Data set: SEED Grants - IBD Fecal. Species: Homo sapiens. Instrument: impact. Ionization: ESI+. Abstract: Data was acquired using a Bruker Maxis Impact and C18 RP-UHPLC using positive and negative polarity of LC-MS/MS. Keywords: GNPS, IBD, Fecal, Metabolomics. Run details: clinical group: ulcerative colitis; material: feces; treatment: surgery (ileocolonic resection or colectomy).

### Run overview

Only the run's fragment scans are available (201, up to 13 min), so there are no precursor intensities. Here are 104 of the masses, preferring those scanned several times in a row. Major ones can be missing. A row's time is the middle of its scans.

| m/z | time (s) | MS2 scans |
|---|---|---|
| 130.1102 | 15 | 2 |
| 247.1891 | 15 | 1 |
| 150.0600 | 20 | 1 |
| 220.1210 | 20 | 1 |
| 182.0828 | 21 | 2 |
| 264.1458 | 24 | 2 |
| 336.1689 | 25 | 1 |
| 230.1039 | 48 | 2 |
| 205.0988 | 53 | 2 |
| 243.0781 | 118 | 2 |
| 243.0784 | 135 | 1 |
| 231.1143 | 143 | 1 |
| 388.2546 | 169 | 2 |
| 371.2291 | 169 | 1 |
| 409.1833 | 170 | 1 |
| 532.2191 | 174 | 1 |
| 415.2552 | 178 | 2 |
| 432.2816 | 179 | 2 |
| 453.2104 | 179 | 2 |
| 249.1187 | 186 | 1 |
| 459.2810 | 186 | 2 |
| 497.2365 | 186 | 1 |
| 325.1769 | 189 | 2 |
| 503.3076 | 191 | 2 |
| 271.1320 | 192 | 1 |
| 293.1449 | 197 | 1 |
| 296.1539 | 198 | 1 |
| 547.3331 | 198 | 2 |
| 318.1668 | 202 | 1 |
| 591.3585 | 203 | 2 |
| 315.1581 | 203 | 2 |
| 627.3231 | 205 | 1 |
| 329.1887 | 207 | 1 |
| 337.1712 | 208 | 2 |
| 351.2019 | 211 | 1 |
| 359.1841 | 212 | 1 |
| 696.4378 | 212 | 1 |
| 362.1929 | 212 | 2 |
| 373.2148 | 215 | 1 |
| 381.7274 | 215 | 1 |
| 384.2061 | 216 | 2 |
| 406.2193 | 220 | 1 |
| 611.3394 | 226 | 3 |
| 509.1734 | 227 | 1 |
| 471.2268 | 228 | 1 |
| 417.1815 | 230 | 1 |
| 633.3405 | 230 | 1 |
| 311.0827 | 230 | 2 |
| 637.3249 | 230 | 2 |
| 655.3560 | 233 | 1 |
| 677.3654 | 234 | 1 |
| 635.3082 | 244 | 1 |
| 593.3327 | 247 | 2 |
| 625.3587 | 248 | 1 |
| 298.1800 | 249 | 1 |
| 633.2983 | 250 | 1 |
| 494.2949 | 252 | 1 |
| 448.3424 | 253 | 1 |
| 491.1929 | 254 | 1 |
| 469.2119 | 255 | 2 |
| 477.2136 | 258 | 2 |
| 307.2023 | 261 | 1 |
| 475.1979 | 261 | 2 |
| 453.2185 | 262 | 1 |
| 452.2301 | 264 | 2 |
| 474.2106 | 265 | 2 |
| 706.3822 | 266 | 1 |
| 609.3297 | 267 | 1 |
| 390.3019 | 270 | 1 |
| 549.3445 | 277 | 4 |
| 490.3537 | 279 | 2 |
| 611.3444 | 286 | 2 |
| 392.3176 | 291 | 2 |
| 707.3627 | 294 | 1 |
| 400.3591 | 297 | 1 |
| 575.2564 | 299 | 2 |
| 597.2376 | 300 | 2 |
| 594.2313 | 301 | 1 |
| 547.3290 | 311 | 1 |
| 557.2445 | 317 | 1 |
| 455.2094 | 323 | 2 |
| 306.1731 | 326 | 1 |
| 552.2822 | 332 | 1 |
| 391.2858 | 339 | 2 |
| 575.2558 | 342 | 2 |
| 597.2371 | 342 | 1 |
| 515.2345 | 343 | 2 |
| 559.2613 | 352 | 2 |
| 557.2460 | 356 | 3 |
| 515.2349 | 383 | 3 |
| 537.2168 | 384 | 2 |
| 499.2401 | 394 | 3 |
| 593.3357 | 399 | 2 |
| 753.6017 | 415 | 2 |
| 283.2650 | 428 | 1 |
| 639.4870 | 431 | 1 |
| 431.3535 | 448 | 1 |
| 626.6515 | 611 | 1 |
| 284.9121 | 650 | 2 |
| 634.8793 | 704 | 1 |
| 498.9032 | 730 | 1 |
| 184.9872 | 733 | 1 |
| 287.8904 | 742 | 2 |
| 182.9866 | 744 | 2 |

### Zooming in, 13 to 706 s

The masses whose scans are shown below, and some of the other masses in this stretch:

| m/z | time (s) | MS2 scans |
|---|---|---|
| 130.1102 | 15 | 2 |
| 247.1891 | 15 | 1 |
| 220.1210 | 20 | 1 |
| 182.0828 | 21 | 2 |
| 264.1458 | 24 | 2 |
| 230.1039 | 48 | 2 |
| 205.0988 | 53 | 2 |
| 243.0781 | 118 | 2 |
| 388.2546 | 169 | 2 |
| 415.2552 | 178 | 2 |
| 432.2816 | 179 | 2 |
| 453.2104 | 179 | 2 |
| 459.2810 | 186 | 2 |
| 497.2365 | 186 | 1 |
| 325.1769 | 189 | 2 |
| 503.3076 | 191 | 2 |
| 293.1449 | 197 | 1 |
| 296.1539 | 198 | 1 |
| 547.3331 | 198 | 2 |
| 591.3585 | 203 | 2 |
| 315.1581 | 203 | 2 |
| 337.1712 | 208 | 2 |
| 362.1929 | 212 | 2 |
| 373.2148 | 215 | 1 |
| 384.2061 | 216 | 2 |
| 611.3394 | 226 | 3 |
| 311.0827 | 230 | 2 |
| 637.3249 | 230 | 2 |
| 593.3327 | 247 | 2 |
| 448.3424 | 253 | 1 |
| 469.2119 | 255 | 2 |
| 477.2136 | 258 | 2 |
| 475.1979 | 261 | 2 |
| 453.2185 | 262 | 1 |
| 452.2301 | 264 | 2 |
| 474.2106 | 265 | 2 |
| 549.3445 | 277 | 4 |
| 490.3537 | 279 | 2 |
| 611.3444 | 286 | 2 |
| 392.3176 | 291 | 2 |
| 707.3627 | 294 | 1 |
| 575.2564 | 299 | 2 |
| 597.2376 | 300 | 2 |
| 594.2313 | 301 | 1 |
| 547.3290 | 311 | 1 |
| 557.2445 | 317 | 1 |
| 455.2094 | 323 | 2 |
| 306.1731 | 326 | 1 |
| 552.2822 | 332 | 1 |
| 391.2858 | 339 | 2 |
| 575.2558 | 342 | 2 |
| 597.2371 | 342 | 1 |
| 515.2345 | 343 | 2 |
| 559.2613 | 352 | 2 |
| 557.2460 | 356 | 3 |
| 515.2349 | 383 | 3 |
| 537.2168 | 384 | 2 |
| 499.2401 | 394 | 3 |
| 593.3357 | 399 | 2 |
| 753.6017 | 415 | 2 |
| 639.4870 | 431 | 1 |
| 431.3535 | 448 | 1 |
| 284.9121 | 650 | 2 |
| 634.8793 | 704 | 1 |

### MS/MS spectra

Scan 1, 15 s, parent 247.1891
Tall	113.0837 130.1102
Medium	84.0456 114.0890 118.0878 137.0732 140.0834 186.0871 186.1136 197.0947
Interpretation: Not annotated.

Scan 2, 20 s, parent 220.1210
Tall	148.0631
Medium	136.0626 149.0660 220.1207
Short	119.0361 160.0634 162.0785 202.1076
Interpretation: Tentatively Zeatin, CC(=CCNc1nc[nH]c2ncnc1-2)CO (C10H13N5O, [M+H]+). (p = 0.58).
Assigned peaks: 220.1207 C10H14N5O+ (precursor); 160.0634 C7H6N5+ (C3H8O lost); 148.0631 C6H6N5+ (C4H8O lost); 136.0626 C5H6N5+ (C5H8O lost); 119.0361 C5H3N4+
Chance of each structure for C10H13N5O [M+H]+: Zeatin, CC(=CCNc1nc[nH]c2ncnc1-2)CO 0.58; 3-ethyl-1-(7H-purin-6-yl)azetidin-3-ol, CCC1(O)CN(c2ncnc3nc[nH]c23)C1 0.09; not listed 0.33

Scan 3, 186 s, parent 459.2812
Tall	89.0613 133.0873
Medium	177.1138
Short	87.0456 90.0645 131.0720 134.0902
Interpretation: Level 3: C20H42O11 | [M+H]+ | decaethylene glycol or isomer | OCCOCCOCCOCCOCCOCCOCCOCCOCCOCCO. Belongs to Organic oxygen compounds / Organooxygen compounds.
Assigned peaks: 177.1138 C8H17O4+; 133.0873 C6H13O3+; 131.0720 C6H11O3+; 89.0613 C4H9O2+; 87.0456 C4H7O2+

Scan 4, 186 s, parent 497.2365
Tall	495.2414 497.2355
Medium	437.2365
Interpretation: Comes out with scan 3, and the two masses fit one molecule, C20H42O11, as [M+H]+ there and [M+K]+ here. That would make the ion C20H42KO11+.

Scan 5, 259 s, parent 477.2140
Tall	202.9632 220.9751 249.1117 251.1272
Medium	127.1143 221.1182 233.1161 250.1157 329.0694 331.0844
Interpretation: Ion C20H38NaO9S+, likely [M+Na]+ of C20H38O9S; structure open. (p = 0.80). Class: Fatty Acyls. This scan alone may not settle the call.
Assigned peaks: 331.0844 C12H20NaO7S+; 251.1272 C12H20NaO4+; 202.9632 C4H4NaO6S+; 127.1143 C8H15O+

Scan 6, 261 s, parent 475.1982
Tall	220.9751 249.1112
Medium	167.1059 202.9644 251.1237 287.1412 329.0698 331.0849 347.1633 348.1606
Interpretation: Ion formula probably C20H36NaO9S+. (p = 0.76).
Assigned peaks: 331.0849 C12H20NaO7S+; 329.0698 C12H18NaO7S+; 249.1112 C12H18NaO4+; 167.1059 C8H16NaO2+

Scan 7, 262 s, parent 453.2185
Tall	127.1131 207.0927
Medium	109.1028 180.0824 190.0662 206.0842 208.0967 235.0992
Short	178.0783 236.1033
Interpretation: Ion formula probably C20H37O9S+. This ion alone may not settle the call. Some main peaks are unassigned, so the spectrum may be mixed.

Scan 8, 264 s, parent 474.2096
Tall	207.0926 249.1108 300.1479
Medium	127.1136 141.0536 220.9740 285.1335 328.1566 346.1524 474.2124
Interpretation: Tentatively Valeryl-4-hydroxyvalsartan, CC(O)CCC(=O)N(Cc1ccc(-c2ccccc2-c2nn[nH]n2)cc1)C(C(=O)O)C(C)C (C24H29N5O4, [M+Na]+). (p = 0.66). Class: Carboxylic acids and derivatives. This scan alone may not settle the call.
Assigned peaks: 474.2124 C24H29N5NaO4+ (precursor); 328.1566 C18H19N5Na+; 141.0536 C5H10NaO3+; 127.1136 C8H15O+
Chance of each structure for C24H29N5O4 [M+Na]+: Valeryl-4-hydroxyvalsartan, CC(O)CCC(=O)N(Cc1ccc(-c2ccccc2-c2nn[nH]n2)cc1)C(C(=O)O)C(C)C 0.66; not listed 0.34

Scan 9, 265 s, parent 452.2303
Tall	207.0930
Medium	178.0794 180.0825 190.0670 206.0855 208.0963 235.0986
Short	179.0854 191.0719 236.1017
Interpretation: Comes out with scan 8, and together they fit one molecule, C24H29N5O4, as [M+Na]+ there and [M+H]+ here. Putatively Valeryl-4-hydroxyvalsartan (C24H29N5O4, [M+H]+): CC(O)CCC(=O)N(Cc1ccc(-c2ccccc2-c2nn[nH]n2)cc1)C(C(=O)O)C(C)C.
Assigned peaks: 207.0930 C14H11N2+; 190.0670 C14H8N+; 180.0825 C13H10N+

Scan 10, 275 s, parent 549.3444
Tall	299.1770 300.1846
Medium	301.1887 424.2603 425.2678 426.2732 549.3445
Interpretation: Ion C32H45N4O4+, likely [M+H]+ of C32H44N4O4; structure open. (p = 0.89). Class: Tetrapyrroles and derivatives. This scan alone may not settle the call.
Assigned peaks: 549.3445 C32H45N4O4+ (precursor); 425.2678 C29H33N2O+; 424.2603 C25H34N3O3+

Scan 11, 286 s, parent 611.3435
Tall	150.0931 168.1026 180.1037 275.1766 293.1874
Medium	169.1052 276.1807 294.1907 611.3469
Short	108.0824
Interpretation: Ion formula probably C33H47N4O7+. (p = 0.85). Class: Tetrapyrroles and derivatives.
Assigned peaks: 611.3469 C33H47N4O7+ (precursor); 180.1037 C10H14NO2+; 168.1026 C9H14NO2+; 150.0931 C9H12NO+; 108.0824 C7H10N+

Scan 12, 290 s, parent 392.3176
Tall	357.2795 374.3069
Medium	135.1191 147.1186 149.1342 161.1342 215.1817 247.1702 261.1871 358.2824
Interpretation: Ion C24H42NO3+, likely [M+H]+ of C24H41NO3; structure open. (p = 0.73). Class: Steroids and steroid derivatives. This scan alone may not settle the call.
Assigned peaks: 374.3069 C24H40NO2+ (H2O lost); 357.2795 C24H37O2+ (H2O + NH3 lost); 261.1871 C17H25O2+; 247.1702 C16H23O2+; 215.1817 C16H23+; 161.1342 C12H17+; 149.1342 C11H17+; 147.1186 C11H15+; 135.1191 C10H15+
Chance of each structure for C24H41NO3 [M+H]+: CC(CCC(=O)O)C1CCC2C3C(O)CC4CC(N)CCC4(C)C3CCC12C 0.11; CC(CCC(=O)O)C1CCC2C3CCC4CC(N)CCC4(C)C3CC(O)C12C 0.07; not listed 0.82

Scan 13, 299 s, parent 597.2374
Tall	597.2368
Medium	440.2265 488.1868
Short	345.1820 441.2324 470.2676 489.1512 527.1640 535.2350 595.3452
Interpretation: Likely para-Hydroxyatorvastatin, CC(C)c1c(C(=O)Nc2ccc(O)cc2)c(-c2ccccc2)c(-c2ccc(F)cc2)n1CCC(O)CC(O)CC(=O)O (C33H35FN2O6, [M+Na]+). (p = 0.78). Class: Pyrroles. This ion alone may not settle the call.
Assigned peaks: 597.2368 C33H35FN2NaO6+ (precursor); 527.1640 C28H25FN2NaO6+ (C5H10 lost)

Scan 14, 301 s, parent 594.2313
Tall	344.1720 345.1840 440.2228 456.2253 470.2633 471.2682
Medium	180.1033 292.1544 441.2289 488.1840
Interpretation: Tentative formulas, best first: C28H40N3O7S2+ 0.23; C25H41NO13P+ 0.12; C30H37NNaO10+ 0.09.

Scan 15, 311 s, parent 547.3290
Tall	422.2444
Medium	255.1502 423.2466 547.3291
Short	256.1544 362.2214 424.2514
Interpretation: Ion C32H43N4O4+, likely [M+H]+ of C32H42N4O4; structure open. (p = 0.80).
Assigned peaks: 547.3291 C32H43N4O4+ (precursor); 422.2444 C25H32N3O3+

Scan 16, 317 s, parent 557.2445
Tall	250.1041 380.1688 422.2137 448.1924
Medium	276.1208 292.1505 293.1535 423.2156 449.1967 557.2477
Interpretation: Ion C33H34FN2O5+, likely [M+H]+ of C33H33FN2O5; structure open. (p = 0.99). Class: Pyrroles.
Assigned peaks: 557.2477 C33H34FN2O5+ (precursor); 292.1505 C20H19FN+; 276.1208 C19H15FN+; 250.1041 C17H13FN+
Chance of each structure for C33H33FN2O5 [M+H]+: P-Hydroxyatorvastatin lactone, CC(C)c1c(C(=O)Nc2ccc(O)cc2)c(-c2ccccc2)c(-c2ccc(F)cc2)n1CCC1CC(O)CC(=O)O1 0.14; O-Hydroxyatorvastatin lactone, CC(C)c1c(C(=O)Nc2ccccc2O)c(-c2ccccc2)c(-c2ccc(F)cc2)n1CCC1CC(O)CC(=O)O1 0.09; CC(C)c1c(C(=O)Nc2ccc(O)cc2)c(-c2ccccc2)c(-c2ccc(F)cc2)n1CCC(O)CC=CC(=O)O (in silico) 0.06; not listed 0.71

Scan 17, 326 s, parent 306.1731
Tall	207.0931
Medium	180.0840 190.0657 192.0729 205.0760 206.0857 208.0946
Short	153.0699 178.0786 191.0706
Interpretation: Ion C18H20N5+, likely [M+H]+ of C18H19N5; structure open. (p = 0.89). Class: Benzene and substituted derivatives.
Assigned peaks: 207.0931 C14H11N2+ (C4H9N3 lost); 205.0760 C14H9N2+; 190.0657 C14H8N+; 180.0840 C13H10N+; 153.0699 C12H9+

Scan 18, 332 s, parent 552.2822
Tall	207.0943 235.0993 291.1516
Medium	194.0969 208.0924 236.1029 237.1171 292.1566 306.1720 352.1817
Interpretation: Ion formula probably C29H38N5O6+. (p = 0.59).
Assigned peaks: 207.0943 C14H11N2+; 194.0969 C14H12N+

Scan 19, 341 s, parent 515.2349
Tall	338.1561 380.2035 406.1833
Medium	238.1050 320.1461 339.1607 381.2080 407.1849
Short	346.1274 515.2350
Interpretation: Ion C31H32FN2O4+, likely [M+H]+ of C31H31FN2O4; structure open. (p = 0.84).
Assigned peaks: 515.2350 C31H32FN2O4+ (precursor); 346.1274 C22H17FNO2+; 238.1050 C16H13FN+
Chance of each structure for C31H31FN2O4 [M+H]+: CC(C)c1c(C(=O)Nc2ccc(O)cc2)c(-c2ccccc2)c(-c2ccc(F)cc2)n1CCCCC(=O)O (in silico) 0.16; not listed 0.84

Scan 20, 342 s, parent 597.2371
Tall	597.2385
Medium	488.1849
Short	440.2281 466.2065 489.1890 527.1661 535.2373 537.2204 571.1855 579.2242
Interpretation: Likely ortho-Hydroxyatorvastatin, CC(C)c1c(C(=O)Nc2ccccc2O)c(-c2ccccc2)c(-c2ccc(F)cc2)n1CCC(O)CC(O)CC(=O)O or a close isomer (C33H35FN2O6, [M+Na]+). This scan alone may not settle the call. (p = 0.74).
Assigned peaks: 597.2385 C33H35FN2NaO6+ (precursor); 537.2204 C31H31FN2NaO4+ (C2H4O2 lost); 527.1661 C28H25FN2NaO6+ (C5H10 lost)
Chance of each structure for C33H35FN2O6 [M+Na]+: ortho-Hydroxyatorvastatin, CC(C)c1c(C(=O)Nc2ccccc2O)c(-c2ccccc2)c(-c2ccc(F)cc2)n1CCC(O)CC(O)CC(=O)O 0.33; para-Hydroxyatorvastatin, CC(C)c1c(C(=O)Nc2ccc(O)cc2)c(-c2ccccc2)c(-c2ccc(F)cc2)n1CCC(O)CC(O)CC(=O)O 0.15; CC(C)c1c(C(=O)Nc2cccc(O)c2)c(-c2ccccc2)c(-c2ccc(F)cc2)n1CCC(O)CC(O)CC(=O)O 0.03; not listed 0.49

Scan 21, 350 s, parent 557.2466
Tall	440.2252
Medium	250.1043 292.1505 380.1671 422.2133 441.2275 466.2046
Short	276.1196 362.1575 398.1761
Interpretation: Tentatively CC(C)c1c(C(=O)Nc2ccccc2)c(-c2ccc(F)cc2)c(-c2ccccc2)n1CCC(O)CC(=O)CC(=O)O or a related isomer (C33H33FN2O5, [M+H]+). (p = 0.52). Class: Pyrroles.
Assigned peaks: 292.1505 C20H19FN+; 276.1196 C19H15FN+; 250.1043 C17H13FN+

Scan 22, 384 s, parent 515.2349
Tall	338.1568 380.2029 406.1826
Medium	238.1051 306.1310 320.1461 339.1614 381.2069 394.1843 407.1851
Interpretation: Ion C31H32FN2O4+, likely [M+H]+ of C31H31FN2O4; structure open. (p = 0.83).
Assigned peaks: 238.1051 C16H13FN+
Chance of each structure for C31H31FN2O4 [M+H]+: CC(C)c1c(C(=O)Nc2ccc(O)cc2)c(-c2ccccc2)c(-c2ccc(F)cc2)n1CCCCC(=O)O (in silico) 0.16; not listed 0.84

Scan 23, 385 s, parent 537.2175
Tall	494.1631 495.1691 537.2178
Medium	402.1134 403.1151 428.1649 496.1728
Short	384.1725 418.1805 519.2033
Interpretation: Comes out with scan 22, and the two masses fit one molecule, C31H31FN2O4, as [M+H]+ there and [M+Na]+ here. So this ion is probably C31H31FN2NaO4+.

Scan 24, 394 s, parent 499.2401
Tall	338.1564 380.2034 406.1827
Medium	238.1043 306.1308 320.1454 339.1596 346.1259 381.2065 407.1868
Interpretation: Likely CC(C)c1c(C(=O)Nc2ccccc2)c(-c2ccccc2)c(-c2ccc(F)cc2)n1CCCCC(=O)O (C31H31FN2O3, [M+H]+). (p = 0.74). Class: Pyrroles.
Assigned peaks: 346.1259 C22H17FNO2+; 238.1043 C16H13FN+
Chance of each structure for C31H31FN2O3 [M+H]+: CC(C)c1c(C(=O)Nc2ccccc2)c(-c2ccccc2)c(-c2ccc(F)cc2)n1CCCCC(=O)O 0.74; not listed 0.26

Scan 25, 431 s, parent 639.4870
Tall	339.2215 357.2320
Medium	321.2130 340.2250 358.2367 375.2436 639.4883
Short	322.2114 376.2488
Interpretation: Tentative formulas, best first: C37H67O8+ 0.34.

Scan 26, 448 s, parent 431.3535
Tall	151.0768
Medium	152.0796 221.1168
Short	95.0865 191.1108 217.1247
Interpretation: Ion C28H47O3+, likely [M+H]+ of C28H46O3; structure open. (p = 0.82). Class: Prenol lipids.
Assigned peaks: 217.1247 C14H17O2+; 191.1108 C12H15O2+; 151.0768 C9H11O2+; 95.0865 C7H11+
Chance of each structure for C28H46O3 [M+H]+: Cc1c(O)cc2c(c1C)OC(C)(C(=O)CCC(C)CCCC(C)CCCC(C)C)CC2 (in silico) 0.08; Cc1c(O)cc2c(c1C)OC(C)(CCCC(C)CCCC(C)CCCC(C)C)CC2=O 0.04; not listed 0.88

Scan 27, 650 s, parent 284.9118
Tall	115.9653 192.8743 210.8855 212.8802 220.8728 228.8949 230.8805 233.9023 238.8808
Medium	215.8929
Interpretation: Reads as inorganic or metal-containing ion. (p = 0.80)

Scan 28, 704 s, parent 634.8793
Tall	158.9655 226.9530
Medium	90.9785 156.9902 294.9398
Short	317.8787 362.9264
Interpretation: Reads as salt cluster ion. (p = 0.80)

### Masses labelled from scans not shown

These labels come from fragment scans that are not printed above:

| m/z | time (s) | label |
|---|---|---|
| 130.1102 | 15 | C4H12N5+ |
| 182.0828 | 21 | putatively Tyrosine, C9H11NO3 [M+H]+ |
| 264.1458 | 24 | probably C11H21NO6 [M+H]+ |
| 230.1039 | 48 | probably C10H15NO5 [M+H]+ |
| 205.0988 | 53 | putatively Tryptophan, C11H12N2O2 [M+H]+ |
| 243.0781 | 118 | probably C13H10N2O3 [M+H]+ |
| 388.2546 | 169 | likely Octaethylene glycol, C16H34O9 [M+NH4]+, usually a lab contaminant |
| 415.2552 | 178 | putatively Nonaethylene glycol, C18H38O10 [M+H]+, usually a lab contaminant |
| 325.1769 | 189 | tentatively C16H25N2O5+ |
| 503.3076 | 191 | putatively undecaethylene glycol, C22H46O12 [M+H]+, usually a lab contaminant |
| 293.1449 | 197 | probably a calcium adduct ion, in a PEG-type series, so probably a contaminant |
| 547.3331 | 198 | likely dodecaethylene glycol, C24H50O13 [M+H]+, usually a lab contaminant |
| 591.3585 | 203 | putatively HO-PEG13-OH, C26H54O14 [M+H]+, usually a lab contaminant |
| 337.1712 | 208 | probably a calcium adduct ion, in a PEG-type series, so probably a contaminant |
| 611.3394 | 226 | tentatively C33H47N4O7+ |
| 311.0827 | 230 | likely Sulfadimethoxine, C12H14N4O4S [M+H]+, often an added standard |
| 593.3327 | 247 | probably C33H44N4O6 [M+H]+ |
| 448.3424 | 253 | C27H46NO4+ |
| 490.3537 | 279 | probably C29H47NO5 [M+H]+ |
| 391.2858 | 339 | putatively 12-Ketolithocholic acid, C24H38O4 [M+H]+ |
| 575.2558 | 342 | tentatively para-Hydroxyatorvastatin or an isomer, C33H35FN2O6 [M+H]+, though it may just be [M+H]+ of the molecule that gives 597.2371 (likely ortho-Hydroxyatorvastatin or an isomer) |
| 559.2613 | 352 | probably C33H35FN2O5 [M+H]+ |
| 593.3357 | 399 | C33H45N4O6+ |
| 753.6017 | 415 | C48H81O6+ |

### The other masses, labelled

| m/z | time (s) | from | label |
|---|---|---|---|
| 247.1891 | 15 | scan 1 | unlabelled |
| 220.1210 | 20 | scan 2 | tentatively Zeatin, C10H13N5O [M+H]+ |
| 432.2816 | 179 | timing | probably [M+NH4]+ of the molecule that gives 415.2552 (putatively Nonaethylene glycol), usually a lab contaminant |
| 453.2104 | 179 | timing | probably [M+K]+ of the molecule that gives 415.2552 (putatively Nonaethylene glycol), usually a lab contaminant |
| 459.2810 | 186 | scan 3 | tentatively decaethylene glycol or an isomer, C20H42O11 [M+H]+, usually a lab contaminant |
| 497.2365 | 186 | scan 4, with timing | probably [M+K]+ of the molecule that gives 459.2810 (tentatively decaethylene glycol or an isomer), usually a lab contaminant |
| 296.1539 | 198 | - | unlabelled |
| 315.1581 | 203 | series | likely a PEG-type polymer or detergent, in a series with steps of C2H4O |
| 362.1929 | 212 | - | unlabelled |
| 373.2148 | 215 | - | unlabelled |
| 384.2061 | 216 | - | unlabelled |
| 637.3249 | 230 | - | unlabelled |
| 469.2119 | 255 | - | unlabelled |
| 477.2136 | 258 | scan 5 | probably C20H38O9S [M+Na]+ |
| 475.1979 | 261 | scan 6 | tentatively C20H36NaO9S+ |
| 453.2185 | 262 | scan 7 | tentatively C20H37O9S+ (the spectrum may be mixed) |
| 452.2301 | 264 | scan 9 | putatively Valeryl-4-hydroxyvalsartan, C24H29N5O4 [M+H]+ |
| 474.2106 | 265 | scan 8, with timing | probably [M+Na]+ of the molecule that gives 452.2301 (putatively Valeryl-4-hydroxyvalsartan) |
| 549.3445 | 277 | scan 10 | probably C32H44N4O4 [M+H]+ |
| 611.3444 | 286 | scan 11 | tentatively C33H47N4O7+ |
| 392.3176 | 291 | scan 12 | probably C24H41NO3 [M+H]+ |
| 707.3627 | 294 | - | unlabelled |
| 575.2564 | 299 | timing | probably [M+H]+ of the molecule that gives 597.2376 (likely para-Hydroxyatorvastatin) |
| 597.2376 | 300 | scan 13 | likely para-Hydroxyatorvastatin, C33H35FN2O6 [M+Na]+ |
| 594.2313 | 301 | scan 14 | unlabelled |
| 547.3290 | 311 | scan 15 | probably C32H42N4O4 [M+H]+ |
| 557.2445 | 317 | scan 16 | probably C33H33FN2O5 [M+H]+ |
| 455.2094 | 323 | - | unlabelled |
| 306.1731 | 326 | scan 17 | probably C18H19N5 [M+H]+ |
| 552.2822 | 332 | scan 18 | tentatively C29H38N5O6+ |
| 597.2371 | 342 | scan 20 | likely ortho-Hydroxyatorvastatin or an isomer, C33H35FN2O6 [M+Na]+ |
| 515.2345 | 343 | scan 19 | probably C31H31FN2O4 [M+H]+ |
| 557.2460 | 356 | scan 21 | tentatively CC(C)c1c(C(=O)Nc2ccccc2)c(-c2ccc(F)cc2)c(-c2ccccc2)n1CCC(O)CC(=O)CC(=O)O or an isomer, C33H33FN2O5 [M+H]+ |
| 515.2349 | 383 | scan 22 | probably C31H31FN2O4 [M+H]+ |
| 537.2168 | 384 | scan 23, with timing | probably [M+Na]+ of the molecule that gives 515.2349 (C31H31FN2O4) |
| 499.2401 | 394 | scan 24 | likely CC(C)c1c(C(=O)Nc2ccccc2)c(-c2ccccc2)c(-c2ccc(F)cc2)n1CCCCC(=O)O, C31H31FN2O3 [M+H]+ |
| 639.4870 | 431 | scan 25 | unlabelled |
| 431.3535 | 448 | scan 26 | probably C28H46O3 [M+H]+ |
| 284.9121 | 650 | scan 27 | probably an inorganic or metal-containing ion |
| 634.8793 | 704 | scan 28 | probably a salt cluster ion |

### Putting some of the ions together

- At 178 s, 3 masses probably come from one molecule, putatively Nonaethylene glycol (C18H38O10), usually a lab contaminant: 415.2552 [M+H]+, 432.2816 [M+NH4]+ and 453.2104 [M+K]+.
- At 186 s, 2 masses probably come from one molecule, tentatively decaethylene glycol or an isomer (C20H42O11), usually a lab contaminant: 459.2810 [M+H]+ and 497.2365 [M+K]+.
- At 264 s, 2 masses probably come from one molecule, putatively Valeryl-4-hydroxyvalsartan (C24H29N5O4): 452.2301 [M+H]+ and 474.2106 [M+Na]+.
- At 300 s, 2 masses probably come from one molecule, likely para-Hydroxyatorvastatin (C33H35FN2O6): 597.2376 [M+Na]+ and 575.2564 [M+H]+.
- At 383 s, 2 masses probably come from one molecule, C31H31FN2O4: 515.2349 [M+H]+ and 537.2168 [M+Na]+.